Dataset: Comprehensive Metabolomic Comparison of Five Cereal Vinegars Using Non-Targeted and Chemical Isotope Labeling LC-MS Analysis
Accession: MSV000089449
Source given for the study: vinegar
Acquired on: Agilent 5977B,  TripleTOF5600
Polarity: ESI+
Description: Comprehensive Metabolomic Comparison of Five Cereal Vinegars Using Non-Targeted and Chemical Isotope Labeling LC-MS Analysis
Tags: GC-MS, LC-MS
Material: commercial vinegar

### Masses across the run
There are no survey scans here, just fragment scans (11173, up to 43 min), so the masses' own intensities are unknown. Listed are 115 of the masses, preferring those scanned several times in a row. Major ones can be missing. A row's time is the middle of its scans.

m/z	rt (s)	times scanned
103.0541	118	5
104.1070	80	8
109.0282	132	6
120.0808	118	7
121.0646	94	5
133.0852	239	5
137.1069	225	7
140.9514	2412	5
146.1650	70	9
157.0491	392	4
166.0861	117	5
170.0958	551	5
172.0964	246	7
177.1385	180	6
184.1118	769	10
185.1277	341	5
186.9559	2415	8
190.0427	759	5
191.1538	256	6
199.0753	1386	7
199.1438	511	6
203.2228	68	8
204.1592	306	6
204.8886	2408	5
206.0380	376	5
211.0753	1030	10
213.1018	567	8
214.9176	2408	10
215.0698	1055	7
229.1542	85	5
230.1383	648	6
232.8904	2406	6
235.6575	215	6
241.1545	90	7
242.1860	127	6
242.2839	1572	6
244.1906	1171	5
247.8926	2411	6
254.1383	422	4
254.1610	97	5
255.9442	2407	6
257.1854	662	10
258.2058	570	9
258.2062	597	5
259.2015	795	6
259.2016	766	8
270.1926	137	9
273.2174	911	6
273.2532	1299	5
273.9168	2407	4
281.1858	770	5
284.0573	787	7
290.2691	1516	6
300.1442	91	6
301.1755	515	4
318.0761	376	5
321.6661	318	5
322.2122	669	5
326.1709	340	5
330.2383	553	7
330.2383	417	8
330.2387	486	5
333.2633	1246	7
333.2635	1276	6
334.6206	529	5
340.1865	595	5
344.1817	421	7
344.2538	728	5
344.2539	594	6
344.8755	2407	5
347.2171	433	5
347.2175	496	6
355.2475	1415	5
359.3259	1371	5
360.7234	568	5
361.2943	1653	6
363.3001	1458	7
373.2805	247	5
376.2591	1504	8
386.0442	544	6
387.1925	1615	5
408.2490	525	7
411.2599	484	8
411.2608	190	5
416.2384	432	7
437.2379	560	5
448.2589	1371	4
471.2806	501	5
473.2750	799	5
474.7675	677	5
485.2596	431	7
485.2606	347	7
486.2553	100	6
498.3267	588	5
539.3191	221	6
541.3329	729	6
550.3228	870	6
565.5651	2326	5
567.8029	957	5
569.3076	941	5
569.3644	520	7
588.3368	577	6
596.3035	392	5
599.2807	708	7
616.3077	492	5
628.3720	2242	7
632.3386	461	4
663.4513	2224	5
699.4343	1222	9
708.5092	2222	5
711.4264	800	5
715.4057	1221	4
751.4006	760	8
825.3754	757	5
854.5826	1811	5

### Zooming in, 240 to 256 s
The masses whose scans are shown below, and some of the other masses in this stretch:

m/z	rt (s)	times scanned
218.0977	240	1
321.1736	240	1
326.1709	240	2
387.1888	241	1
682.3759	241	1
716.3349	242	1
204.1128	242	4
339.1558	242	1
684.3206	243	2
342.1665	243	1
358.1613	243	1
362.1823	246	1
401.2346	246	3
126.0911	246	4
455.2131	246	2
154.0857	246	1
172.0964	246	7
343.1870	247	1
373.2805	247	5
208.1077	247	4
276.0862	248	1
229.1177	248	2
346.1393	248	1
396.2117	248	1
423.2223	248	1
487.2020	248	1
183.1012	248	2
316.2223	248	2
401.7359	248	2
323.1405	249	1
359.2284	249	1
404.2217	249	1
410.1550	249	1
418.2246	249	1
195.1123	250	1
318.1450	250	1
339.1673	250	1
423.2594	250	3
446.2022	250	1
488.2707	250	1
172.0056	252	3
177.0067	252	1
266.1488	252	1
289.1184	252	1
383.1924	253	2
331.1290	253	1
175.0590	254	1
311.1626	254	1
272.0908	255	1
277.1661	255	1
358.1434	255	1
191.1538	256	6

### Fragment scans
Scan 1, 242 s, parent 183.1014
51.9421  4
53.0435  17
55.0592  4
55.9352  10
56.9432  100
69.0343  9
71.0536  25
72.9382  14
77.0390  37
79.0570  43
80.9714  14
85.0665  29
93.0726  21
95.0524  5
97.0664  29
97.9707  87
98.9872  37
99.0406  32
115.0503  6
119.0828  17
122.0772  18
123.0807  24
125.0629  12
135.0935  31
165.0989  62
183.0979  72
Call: Losses from the precursor: C2H4O2 to 123.0807. Low-mass fragments fit 77.0390 C6H5+, 69.0343 C4H5O+. No confident formula. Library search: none.

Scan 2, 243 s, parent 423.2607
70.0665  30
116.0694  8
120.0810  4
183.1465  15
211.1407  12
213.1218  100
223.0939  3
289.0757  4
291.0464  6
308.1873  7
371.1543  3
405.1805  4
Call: Ion formula probably C21H35N4O5+. This scan alone may not settle the call.

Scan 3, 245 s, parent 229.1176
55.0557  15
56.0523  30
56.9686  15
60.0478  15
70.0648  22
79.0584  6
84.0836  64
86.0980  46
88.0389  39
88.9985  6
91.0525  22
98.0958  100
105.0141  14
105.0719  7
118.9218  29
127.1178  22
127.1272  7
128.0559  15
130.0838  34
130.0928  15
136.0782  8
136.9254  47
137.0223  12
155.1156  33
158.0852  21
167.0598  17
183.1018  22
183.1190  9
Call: Ion formula probably C10H17N2O4+. This scan alone may not settle the call. Much of the strong signal is not assigned to this ion.

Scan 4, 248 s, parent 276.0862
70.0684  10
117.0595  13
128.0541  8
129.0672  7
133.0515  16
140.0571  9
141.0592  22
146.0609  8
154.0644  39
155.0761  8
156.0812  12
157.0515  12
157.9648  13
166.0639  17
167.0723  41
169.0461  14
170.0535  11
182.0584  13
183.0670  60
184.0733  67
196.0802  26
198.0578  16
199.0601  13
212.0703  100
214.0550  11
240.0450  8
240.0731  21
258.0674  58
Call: Losses from the precursor: CH2O2 + H2O to 212.0703. Low-mass fragments fit 156.0812 C11H10N+. No confident formula. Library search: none.

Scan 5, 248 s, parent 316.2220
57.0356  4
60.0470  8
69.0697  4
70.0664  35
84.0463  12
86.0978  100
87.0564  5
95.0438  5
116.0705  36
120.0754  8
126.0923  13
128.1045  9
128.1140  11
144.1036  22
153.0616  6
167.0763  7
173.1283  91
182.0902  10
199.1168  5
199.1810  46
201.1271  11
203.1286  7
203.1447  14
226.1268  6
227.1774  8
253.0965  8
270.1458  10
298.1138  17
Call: Ion formula probably C15H30N3O4+. The call may need more than this one scan.
Annotated peaks: 69.0697 = C5H9+; 70.0664 = C4H8N+; 87.0564 = C3H7N2O+; 116.0705 = C5H10NO2+; 126.0923 = C7H12NO+; 173.1283 = C8H17N2O2+; 199.1810 = C11H23N2O+; 201.1271 = C14H17O+; 203.1286 = C10H19O4+; 203.1447 = C14H19O+

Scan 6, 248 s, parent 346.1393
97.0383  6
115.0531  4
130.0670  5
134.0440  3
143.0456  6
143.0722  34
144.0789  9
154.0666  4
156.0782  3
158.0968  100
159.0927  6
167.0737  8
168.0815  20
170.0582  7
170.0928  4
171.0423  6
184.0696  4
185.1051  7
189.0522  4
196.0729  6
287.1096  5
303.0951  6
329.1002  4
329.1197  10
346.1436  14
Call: C17H20N3O5+; most likely C17H19N3O5 as [M+H]+. No structure assigned.
Possible structures for C17H19N3O5 [M+H]+ (probability): CC1NC(C(=O)NC(CC(=O)O)C(=O)O)Cc2c1[nH]c1ccccc21 (in silico) (0.14); none of these (0.86)
Annotated peaks: 143.0456 = C5H7N2O3+; 143.0722 = C10H9N+•; 158.0968 = C11H12N+; 159.0927 = C10H11N2+; 168.0815 = C12H10N+; 170.0928 = C7H12N3O2+; 196.0729 = C8H10N3O3+; 346.1436 = C17H20N3O5+ precursor

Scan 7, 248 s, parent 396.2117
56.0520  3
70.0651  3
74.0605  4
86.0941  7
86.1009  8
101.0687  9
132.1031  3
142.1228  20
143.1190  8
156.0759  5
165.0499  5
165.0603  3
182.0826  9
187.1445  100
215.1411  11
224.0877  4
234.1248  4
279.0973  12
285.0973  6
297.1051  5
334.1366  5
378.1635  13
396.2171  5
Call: C19H30N3O6+; most likely C19H29N3O6 as [M+H]+. No structure assigned. Likely class: Polypeptides.
Possible structures for C19H29N3O6 [M+H]+ (probability): Thr-Leu-Tyr, CC(C)CC(NC(=O)C(N)C(C)O)C(=O)NC(Cc1ccc(O)cc1)C(=O)O (0.27); Thr-Ile-Tyr, CCC(C)C(NC(=O)C(N)C(C)O)C(=O)NC(Cc1ccc(O)cc1)C(=O)O (0.11); none of these (0.62)
Annotated peaks: 142.1228 = C8H16NO+; 143.1190 = C7H15N2O+; 156.0759 = C6H10N3O2+; 165.0499 = C4H9N2O5+; 182.0826 = C9H12NO3+; 187.1445 = C9H19N2O2+; 215.1411 = C13H17N3+•; 224.0877 = C6H14N3O6+; 234.1248 = C12H16N3O2+; 279.0973 = C13H15N2O5+; 396.2171 = C19H30N3O6+ precursor

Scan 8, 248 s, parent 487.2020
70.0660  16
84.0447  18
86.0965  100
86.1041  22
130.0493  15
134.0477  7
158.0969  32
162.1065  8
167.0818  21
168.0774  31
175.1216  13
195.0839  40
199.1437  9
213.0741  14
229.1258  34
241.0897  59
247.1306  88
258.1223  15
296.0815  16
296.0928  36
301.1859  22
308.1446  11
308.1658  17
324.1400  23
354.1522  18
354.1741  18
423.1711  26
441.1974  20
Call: Losses from the precursor: CH2O2 to 441.1974. Low-mass fragments fit 158.0969 C11H12N+, 86.0965 C5H12N+, 84.0447 C4H6NO+, 70.0660 C4H8N+. Possible markers: 86.0965 (leucine or isoleucine immonium), 84.0447 (glutamate or glutamine fragment), 70.0660 (proline immonium). No confident formula. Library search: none.

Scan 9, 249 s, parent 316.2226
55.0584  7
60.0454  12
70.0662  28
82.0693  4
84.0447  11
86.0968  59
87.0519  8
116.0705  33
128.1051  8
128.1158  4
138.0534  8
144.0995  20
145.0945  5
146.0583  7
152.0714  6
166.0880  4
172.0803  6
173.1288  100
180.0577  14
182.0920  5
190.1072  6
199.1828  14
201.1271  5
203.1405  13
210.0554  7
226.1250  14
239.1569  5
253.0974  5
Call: Ion formula probably C15H30N3O4+. The call may need more than this one scan.
Annotated peaks: 60.0454 = C2H6NO+; 70.0662 = C4H8N+; 84.0447 = C4H6NO+; 86.0968 = C5H12N+; 116.0705 = C5H10NO2+; 152.0714 = C8H10NO2+; 173.1288 = C8H17N2O2+; 190.1072 = C8H16NO4+; 201.1271 = C14H17O+; 203.1405 = C9H19N2O3+

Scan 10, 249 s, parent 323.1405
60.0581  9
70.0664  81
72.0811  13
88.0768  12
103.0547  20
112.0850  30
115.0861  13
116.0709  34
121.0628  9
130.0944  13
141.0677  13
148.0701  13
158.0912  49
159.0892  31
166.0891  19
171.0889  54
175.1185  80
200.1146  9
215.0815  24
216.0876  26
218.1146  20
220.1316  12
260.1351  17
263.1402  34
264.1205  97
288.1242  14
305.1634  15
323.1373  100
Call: Low-mass fragments fit 116.0709 C5H10NO2+, 115.0861 C5H11N2O+, 103.0547 C8H7+, 88.0768 C4H10NO+, 72.0811 C4H10N+, 70.0664 C4H8N+. Possible markers: 70.0664 (proline immonium). No confident formula. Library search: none.

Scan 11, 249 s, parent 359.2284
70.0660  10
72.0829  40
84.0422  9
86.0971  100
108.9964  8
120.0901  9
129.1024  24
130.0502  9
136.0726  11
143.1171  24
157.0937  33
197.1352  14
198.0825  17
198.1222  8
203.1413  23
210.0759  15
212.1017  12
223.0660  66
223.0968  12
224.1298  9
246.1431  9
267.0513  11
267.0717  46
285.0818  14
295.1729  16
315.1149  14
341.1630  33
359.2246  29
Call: Ion formula probably C16H31N4O5+.

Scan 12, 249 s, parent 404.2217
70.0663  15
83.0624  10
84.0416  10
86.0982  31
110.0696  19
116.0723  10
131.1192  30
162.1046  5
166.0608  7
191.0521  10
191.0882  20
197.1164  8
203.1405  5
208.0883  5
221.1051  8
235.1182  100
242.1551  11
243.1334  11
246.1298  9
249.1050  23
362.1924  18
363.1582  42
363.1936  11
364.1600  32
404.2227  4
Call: Low-mass fragments fit 131.1192 C6H15N2O+, 70.0663 C4H8N+. Possible markers: 70.0663 (proline immonium). No confident formula. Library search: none.

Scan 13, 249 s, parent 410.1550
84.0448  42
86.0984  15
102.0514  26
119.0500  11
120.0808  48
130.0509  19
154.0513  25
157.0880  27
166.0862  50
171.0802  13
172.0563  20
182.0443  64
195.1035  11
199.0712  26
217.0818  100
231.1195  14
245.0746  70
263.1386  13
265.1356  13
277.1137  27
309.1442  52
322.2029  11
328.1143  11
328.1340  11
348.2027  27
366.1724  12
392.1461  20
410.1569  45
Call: C18H24N3O8+; most likely C18H23N3O8 as [M+H]+. No structure assigned.
Possible structures for C18H23N3O8 [M+H]+ (probability): Glu-Asp-Phe, NC(CCC(=O)O)C(=O)NC(CC(=O)O)C(=O)NC(Cc1ccccc1)C(=O)O (0.15); Asp-Glu-Phe, NC(CC(=O)O)C(=O)NC(CCC(=O)O)C(=O)NC(Cc1ccccc1)C(=O)O (0.12); CC(N)C(=O)NC(CC(C(=O)O)C(=O)O)C(=O)NC(Cc1ccccc1)C(=O)O (in silico) (0.03); none of these (0.70)
Annotated peaks: 84.0448 = C4H6NO+; 119.0500 = C8H7O+; 120.0808 = C8H10N+; 130.0509 = C5H8NO3+; 157.0880 = C11H11N+•; 166.0862 = C9H12NO2+; 171.0802 = C12H11O+; 182.0443 = C8H8NO4+; 195.1035 = C14H13N+•; 199.0712 = C8H11N2O4+; 217.0818 = C8H13N2O5+; 263.1386 = C14H19N2O3+; 265.1356 = C17H17N2O+; 309.1442 = C15H21N2O5+; 328.1143 = C13H18N3O7+ loss of C5H6O; 392.1461 = C18H22N3O7+ loss of H2O; 410.1569 = C18H24N3O8+ precursor

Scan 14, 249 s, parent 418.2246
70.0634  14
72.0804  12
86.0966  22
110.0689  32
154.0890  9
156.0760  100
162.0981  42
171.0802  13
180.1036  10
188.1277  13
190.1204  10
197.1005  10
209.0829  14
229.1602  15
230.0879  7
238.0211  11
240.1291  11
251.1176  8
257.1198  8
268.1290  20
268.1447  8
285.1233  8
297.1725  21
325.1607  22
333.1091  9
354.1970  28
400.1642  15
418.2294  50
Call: Low-mass fragments fit 86.0966 C5H12N+, 72.0804 C4H10N+. Possible markers: 86.0966 (leucine or isoleucine immonium). No confident formula. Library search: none.

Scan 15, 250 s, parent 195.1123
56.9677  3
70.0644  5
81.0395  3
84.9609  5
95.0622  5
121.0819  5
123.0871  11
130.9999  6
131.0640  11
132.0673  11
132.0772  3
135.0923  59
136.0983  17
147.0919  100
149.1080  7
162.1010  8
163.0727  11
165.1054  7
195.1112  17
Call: Ion formula probably C10H15N2O2+. The call may need more than this one scan.
Annotated peaks: 70.0644 = C4H8N+; 132.0673 = C8H8N2+•; 135.0923 = C8H11N2+ loss of C2H4O2; 147.0919 = C9H11N2+ loss of CH4O2; 149.1080 = C9H13N2+ loss of CH2O2; 195.1112 = C10H15N2O2+ precursor

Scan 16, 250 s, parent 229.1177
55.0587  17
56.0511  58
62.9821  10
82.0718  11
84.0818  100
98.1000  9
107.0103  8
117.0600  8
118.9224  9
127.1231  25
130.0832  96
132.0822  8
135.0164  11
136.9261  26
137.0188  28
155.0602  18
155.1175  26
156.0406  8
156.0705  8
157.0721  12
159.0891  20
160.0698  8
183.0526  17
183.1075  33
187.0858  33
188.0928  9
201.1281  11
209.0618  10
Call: C10H17N2O4+; most likely C10H16N2O4 as [M+H]+. No structure assigned.

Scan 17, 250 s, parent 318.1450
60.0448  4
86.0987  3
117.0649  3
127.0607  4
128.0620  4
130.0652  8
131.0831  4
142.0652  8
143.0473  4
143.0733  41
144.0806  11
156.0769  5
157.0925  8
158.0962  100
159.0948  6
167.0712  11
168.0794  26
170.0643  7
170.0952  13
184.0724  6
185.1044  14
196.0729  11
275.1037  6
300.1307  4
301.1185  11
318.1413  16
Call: C16H20N3O4+; most likely C16H19N3O4 as [M+H]+. No structure assigned. Likely class: Harmala alkaloids.
Possible structures for C16H19N3O4 [M+H]+ (probability): CC1NC(C(=O)NC(CO)C(=O)O)Cc2c1[nH]c1ccccc21 (in silico) (0.19); none of these (0.81)
Annotated peaks: 130.0652 = C9H8N+; 142.0652 = C10H8N+; 143.0733 = C10H9N+•; 144.0806 = C10H10N+; 156.0769 = C6H10N3O2+; 158.0962 = C11H12N+; 167.0712 = C9H11O3+; 168.0794 = C9H12O3+•; 196.0729 = C8H10N3O3+; 275.1037 = C14H15N2O4+ loss of C2H5N; 301.1185 = C16H17N2O4+ loss of NH3

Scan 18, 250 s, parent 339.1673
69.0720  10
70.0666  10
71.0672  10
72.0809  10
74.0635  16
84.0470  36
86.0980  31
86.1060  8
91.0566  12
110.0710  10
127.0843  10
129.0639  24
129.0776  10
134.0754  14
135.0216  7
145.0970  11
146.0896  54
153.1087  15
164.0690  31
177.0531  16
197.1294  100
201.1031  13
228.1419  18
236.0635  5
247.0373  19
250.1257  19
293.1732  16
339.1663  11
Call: Low-mass fragments fit 145.0970 C6H13N2O2+, 72.0809 C4H10N+. No confident formula. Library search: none.

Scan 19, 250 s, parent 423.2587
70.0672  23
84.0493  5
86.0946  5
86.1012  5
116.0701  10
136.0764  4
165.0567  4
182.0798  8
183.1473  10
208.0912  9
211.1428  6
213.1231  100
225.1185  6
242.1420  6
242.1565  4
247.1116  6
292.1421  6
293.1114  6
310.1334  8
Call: C21H35N4O5+; most likely C21H34N4O5 as [M+H]+. No structure assigned.
Possible structures for C21H34N4O5 [M+H]+ (probability): CCC(C)C(N)C(=O)N1CCCC1C(=O)N1CCCC1C(=O)N1CCCC1C(=O)O (in silico) (0.05); CCC(C)C(NC(=O)C1CCCN1)C(=O)N1CCCC1C(=O)N1CCCC1C(=O)O (in silico) (0.04); CC(C)CC(N)C(=O)N1CCCC1C(=O)N1CCCC1C(=O)N1CCCC1C(=O)O (in silico) (0.03); CC(C)CC(NC(=O)C1CCCN1)C(=O)N1CCCC1C(=O)N1CCCC1C(=O)O (in silico) (0.03); none of these (0.85)
Annotated peaks: 116.0701 = C5H10NO2+; 136.0764 = C8H10NO+; 211.1428 = C11H19N2O2+; 213.1231 = C10H17N2O3+; 225.1185 = C6H17N4O5+; 247.1116 = C18H15O+

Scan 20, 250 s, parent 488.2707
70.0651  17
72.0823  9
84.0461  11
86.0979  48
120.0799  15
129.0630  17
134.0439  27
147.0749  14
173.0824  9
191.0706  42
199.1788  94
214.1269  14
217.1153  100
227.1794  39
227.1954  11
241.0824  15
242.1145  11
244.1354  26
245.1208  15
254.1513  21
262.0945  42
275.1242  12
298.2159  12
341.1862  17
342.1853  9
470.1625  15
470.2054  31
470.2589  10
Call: Ion formula probably C21H38N5O8+. The call may need more than this one scan.
Annotated peaks: 70.0651 = C4H8N+; 120.0799 = C8H10N+; 173.0824 = C9H9N4+; 191.0706 = C11H11O3+; 227.1794 = C17H23+; 241.0824 = C10H13N2O5+; 242.1145 = C10H16N3O4+; 245.1208 = C18H15N+•; 254.1513 = C12H20N3O3+; 262.0945 = C11H12N5O3+; 275.1242 = C11H19N2O6+; 341.1862 = C20H25N2O3+; 342.1853 = C12H28N3O8+; 470.2589 = C21H36N5O7+ loss of H2O

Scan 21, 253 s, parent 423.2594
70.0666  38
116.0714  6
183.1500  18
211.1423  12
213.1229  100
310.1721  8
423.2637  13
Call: C21H35N4O5+; most likely C21H34N4O5 as [M+H]+. No structure assigned. Likely class: Polypeptides.
Possible structures for C21H34N4O5 [M+H]+ (probability): CC(C)CC(NC(=O)C1CCCN1)C(=O)N1CCCC1C(=O)N1CCCC1C(=O)O (in silico) (0.07); CCC(C)C(NC(=O)C1CCCN1)C(=O)N1CCCC1C(=O)N1CCCC1C(=O)O (in silico) (0.06); none of these (0.87)
Annotated peaks: 116.0714 = C5H10NO2+; 183.1500 = C10H19N2O+; 213.1229 = C10H17N2O3+; 423.2637 = C21H35N4O5+ precursor

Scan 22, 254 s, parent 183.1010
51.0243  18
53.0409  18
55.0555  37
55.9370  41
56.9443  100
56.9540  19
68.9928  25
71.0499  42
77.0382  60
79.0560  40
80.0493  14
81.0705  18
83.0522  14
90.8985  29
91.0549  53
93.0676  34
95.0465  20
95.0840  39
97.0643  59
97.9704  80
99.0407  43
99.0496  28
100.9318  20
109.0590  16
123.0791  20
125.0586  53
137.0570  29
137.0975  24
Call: C10H15O3+; most likely C10H14O3 as [M+H]+. No structure assigned. Much of the strong signal is not assigned to this ion.

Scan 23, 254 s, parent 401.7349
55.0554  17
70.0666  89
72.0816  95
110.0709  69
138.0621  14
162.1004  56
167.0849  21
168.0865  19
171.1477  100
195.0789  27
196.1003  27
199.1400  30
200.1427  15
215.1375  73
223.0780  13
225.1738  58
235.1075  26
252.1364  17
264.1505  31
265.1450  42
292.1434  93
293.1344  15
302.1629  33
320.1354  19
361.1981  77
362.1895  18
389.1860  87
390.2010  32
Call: Low-mass fragments fit 110.0709 C5H8N3+, 72.0816 C4H10N+, 55.0554 C4H7+. Possible markers: 110.0709 (histidine immonium). No confident formula. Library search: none.

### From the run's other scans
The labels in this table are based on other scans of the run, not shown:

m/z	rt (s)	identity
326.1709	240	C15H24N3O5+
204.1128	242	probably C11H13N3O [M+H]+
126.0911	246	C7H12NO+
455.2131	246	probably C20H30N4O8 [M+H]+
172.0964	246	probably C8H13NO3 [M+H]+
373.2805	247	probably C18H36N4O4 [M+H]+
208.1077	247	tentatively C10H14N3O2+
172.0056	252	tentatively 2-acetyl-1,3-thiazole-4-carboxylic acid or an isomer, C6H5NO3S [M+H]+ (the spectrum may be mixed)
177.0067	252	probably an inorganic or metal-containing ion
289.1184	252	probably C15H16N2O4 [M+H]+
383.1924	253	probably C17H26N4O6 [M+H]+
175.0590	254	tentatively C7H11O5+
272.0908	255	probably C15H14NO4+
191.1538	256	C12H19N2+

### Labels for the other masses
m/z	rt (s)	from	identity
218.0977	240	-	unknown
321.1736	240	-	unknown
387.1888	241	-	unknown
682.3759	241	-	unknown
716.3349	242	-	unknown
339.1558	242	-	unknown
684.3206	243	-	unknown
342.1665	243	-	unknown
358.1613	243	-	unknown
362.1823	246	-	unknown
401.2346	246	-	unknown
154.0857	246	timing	probably [M+H-H2O]+ of the molecule that gives 172.0964 (C8H13NO3)
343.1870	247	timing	probably [2M+H]+ of the molecule that gives 172.0964 (C8H13NO3)
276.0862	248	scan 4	unknown
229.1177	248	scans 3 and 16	probably C10H16N2O4 [M+H]+
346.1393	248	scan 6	probably C17H19N3O5 [M+H]+
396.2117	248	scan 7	probably C19H29N3O6 [M+H]+
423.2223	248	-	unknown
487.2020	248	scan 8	unknown
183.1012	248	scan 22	probably C10H14O3 [M+H]+ (the spectrum may be mixed)
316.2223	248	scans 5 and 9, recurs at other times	tentatively C15H30N3O4+ (perhaps background, or a peak's tail)
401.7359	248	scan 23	unknown
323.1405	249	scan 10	unknown
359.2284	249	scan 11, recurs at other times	tentatively C16H31N4O5+ (perhaps background, or a peak's tail)
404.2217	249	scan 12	unknown
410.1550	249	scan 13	probably C18H23N3O8 [M+H]+
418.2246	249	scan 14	unknown
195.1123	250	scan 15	tentatively C10H15N2O2+
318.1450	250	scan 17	probably C16H19N3O4 [M+H]+
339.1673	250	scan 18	unknown
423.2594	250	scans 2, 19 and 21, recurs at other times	probably C21H34N4O5 [M+H]+ (perhaps background, or a peak's tail)
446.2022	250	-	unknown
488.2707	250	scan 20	tentatively C21H38N5O8+
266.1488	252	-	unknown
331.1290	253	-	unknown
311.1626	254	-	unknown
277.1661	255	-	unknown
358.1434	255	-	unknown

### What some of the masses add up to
- At 246 s, 3 masses probably come from one molecule, C8H13NO3: 172.0964 [M+H]+, 154.0857 [M+H-H2O]+ and 343.1870 [2M+H]+.